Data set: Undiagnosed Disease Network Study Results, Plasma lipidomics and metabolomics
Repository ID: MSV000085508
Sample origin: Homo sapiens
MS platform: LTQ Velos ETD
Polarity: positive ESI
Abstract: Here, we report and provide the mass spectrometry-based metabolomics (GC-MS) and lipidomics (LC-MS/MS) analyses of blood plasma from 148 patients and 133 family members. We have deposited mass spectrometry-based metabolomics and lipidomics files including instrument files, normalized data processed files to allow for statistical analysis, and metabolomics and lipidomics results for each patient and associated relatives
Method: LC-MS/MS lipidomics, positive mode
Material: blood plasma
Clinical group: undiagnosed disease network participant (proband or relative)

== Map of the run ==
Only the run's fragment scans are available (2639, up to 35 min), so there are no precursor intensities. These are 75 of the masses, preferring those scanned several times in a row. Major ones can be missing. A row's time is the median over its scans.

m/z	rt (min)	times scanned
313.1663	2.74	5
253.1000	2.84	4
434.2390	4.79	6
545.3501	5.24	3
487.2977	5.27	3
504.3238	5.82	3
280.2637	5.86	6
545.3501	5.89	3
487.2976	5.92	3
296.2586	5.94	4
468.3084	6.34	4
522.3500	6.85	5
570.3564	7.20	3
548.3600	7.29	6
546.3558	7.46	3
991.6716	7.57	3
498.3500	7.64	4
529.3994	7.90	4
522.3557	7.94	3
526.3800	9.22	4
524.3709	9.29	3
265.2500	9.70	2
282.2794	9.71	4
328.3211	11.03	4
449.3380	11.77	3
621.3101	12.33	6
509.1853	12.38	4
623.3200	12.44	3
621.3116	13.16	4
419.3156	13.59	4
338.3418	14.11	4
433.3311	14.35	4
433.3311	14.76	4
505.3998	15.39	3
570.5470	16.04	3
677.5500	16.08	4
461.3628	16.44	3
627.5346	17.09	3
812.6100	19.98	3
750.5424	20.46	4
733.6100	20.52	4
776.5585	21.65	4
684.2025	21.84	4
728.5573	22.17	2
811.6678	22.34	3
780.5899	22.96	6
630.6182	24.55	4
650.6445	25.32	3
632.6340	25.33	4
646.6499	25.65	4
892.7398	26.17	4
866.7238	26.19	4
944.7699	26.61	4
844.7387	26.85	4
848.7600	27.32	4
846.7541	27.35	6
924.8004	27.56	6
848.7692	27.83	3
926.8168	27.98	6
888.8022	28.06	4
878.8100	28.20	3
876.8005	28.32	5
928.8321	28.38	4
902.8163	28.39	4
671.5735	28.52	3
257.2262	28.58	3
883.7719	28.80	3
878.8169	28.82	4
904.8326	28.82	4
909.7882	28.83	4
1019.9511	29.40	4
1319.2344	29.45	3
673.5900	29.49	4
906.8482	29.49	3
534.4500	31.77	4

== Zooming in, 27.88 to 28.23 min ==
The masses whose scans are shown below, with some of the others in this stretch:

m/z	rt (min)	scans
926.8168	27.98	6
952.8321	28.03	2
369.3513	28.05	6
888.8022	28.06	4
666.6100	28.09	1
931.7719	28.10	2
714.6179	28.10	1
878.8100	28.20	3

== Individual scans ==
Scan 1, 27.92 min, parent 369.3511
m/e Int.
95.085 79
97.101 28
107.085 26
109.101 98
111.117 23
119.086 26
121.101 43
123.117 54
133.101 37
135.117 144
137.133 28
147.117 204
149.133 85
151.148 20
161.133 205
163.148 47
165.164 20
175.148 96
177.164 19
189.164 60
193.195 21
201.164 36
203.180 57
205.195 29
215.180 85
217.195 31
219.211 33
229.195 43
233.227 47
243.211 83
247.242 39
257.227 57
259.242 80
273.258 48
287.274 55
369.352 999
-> Composition C27H45+; not identified further. (p = 1.00) Class: Steroids and steroid derivatives.

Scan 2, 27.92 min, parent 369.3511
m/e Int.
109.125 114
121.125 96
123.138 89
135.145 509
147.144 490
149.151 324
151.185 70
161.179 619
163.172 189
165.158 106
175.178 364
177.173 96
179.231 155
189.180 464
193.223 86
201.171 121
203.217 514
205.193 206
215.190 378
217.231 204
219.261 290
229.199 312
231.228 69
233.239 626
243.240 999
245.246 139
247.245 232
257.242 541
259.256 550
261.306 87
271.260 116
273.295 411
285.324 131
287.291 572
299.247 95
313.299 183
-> Ion formula probably C27H45+. This scan alone may not settle the call. Much of the strong signal is not assigned to this ion.

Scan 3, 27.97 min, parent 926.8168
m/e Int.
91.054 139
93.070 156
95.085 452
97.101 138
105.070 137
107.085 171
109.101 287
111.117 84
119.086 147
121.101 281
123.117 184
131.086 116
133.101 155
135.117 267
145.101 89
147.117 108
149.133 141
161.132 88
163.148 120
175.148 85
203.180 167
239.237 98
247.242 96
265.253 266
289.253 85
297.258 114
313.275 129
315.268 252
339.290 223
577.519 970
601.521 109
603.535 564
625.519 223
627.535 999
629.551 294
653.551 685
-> Level 3: TG 56:5 | C59H104O6 | [M+NH4]+.

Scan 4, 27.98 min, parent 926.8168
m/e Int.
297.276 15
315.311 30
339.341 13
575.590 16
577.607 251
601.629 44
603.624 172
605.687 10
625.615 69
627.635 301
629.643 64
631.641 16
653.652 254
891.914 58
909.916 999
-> Composition C59H108NO6+; not identified further. This scan alone may not settle the call. Much of the strong signal is not assigned to this ion.

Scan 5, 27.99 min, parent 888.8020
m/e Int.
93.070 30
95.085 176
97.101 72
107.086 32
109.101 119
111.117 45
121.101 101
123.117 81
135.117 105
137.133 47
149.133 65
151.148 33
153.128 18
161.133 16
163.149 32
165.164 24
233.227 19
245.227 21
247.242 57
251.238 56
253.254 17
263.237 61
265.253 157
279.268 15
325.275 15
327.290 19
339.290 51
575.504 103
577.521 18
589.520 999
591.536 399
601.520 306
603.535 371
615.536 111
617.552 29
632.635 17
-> triacylglycerol; TG 53:3; C56H102O6; [M+NH4]+.

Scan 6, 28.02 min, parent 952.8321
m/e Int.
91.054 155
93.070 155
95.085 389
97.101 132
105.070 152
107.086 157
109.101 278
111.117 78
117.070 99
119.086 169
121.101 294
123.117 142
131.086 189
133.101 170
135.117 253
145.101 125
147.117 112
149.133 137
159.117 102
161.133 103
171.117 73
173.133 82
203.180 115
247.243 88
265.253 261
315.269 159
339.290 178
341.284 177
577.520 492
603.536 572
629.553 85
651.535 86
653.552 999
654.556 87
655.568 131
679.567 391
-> Lipid: TG 58:6 (C61H106O6, [M+NH4]+). Sum composition; the individual chains are not resolved.

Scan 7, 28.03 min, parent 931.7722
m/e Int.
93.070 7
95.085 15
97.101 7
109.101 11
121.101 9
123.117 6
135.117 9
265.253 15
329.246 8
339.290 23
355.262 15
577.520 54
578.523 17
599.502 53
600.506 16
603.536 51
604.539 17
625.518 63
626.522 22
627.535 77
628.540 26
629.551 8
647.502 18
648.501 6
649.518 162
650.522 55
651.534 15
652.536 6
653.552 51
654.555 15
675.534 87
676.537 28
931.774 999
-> Ion C59H104NaO6+, likely [M+Na]+ of C59H104O6; structure open. (p = 0.96)

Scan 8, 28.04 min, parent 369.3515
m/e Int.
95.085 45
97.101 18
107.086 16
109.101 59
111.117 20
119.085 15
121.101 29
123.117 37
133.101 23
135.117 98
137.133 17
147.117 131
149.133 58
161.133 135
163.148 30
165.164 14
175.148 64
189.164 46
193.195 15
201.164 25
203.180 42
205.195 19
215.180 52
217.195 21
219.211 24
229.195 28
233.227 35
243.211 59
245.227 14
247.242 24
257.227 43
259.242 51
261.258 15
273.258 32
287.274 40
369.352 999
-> Composition C27H45+; not identified further. (p = 1.00)

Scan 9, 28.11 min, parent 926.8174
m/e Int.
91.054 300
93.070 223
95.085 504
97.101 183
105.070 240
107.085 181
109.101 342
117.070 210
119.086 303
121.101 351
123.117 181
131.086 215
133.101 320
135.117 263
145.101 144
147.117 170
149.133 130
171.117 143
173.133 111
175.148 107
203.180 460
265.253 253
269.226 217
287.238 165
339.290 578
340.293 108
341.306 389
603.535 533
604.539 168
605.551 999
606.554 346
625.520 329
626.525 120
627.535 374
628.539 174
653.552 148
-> [M+NH4]+ of TG 56:5, C59H104O6 (rule-based lipid annotation). Sum composition; the individual chains are not resolved.

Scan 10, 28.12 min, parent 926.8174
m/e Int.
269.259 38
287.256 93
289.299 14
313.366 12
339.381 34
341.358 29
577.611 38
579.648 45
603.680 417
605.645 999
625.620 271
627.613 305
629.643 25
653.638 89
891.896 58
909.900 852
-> Composition C59H108NO6+; not identified further. This scan alone may not settle the call.

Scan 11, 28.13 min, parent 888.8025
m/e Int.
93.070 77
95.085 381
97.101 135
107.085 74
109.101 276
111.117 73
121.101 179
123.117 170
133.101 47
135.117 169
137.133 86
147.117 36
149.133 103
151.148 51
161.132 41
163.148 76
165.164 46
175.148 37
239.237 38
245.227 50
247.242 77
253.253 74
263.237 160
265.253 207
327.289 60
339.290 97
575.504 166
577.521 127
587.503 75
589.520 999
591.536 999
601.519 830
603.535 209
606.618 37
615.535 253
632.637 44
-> Lipid: TG 53:3 (C56H102O6, [M+NH4]+).

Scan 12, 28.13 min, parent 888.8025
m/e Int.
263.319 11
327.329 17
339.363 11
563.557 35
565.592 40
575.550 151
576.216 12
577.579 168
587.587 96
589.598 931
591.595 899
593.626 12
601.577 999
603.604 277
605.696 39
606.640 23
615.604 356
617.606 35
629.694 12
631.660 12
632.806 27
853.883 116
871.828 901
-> Ion formula probably C56H106NO6+.

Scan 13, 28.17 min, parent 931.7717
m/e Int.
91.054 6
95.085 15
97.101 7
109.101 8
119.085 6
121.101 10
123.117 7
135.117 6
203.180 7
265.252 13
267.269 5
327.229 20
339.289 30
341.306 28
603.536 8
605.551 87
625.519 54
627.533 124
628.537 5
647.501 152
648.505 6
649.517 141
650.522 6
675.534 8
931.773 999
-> Ion C59H104NaO6+, likely [M+Na]+ of C59H104O6; structure open. (p = 0.99)

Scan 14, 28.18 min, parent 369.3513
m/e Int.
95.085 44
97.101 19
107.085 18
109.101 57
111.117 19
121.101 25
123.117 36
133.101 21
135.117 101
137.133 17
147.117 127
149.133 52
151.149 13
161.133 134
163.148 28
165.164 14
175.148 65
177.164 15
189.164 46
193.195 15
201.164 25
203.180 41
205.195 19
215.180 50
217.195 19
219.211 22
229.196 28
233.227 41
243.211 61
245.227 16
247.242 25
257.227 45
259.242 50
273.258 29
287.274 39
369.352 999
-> Composition C27H45+; not identified further. (p = 1.00) Class: Steroids and steroid derivatives.

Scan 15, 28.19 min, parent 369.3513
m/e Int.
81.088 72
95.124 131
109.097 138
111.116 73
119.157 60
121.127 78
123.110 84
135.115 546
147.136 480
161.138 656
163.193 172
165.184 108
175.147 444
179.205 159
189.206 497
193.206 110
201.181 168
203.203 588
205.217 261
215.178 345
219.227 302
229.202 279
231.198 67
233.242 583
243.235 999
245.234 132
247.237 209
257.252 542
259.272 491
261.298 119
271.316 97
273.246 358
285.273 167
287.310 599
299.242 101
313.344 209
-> Ion formula probably C27H45+. This scan alone may not settle the call. Much of the strong signal is not assigned to this ion.

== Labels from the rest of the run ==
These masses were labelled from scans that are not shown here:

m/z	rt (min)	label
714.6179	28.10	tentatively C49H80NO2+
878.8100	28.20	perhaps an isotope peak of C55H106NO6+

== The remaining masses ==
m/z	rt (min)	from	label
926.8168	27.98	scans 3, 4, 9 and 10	TG 56:5, C59H104O6 [M+NH4]+
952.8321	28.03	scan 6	TG 58:6, C61H106O6 [M+NH4]+
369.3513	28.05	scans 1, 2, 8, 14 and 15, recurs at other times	C27H45+ (perhaps background, or a peak's tail)
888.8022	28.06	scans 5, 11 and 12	TG 53:3, C56H102O6 [M+NH4]+
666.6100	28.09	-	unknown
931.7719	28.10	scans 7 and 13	probably C59H104O6 [M+Na]+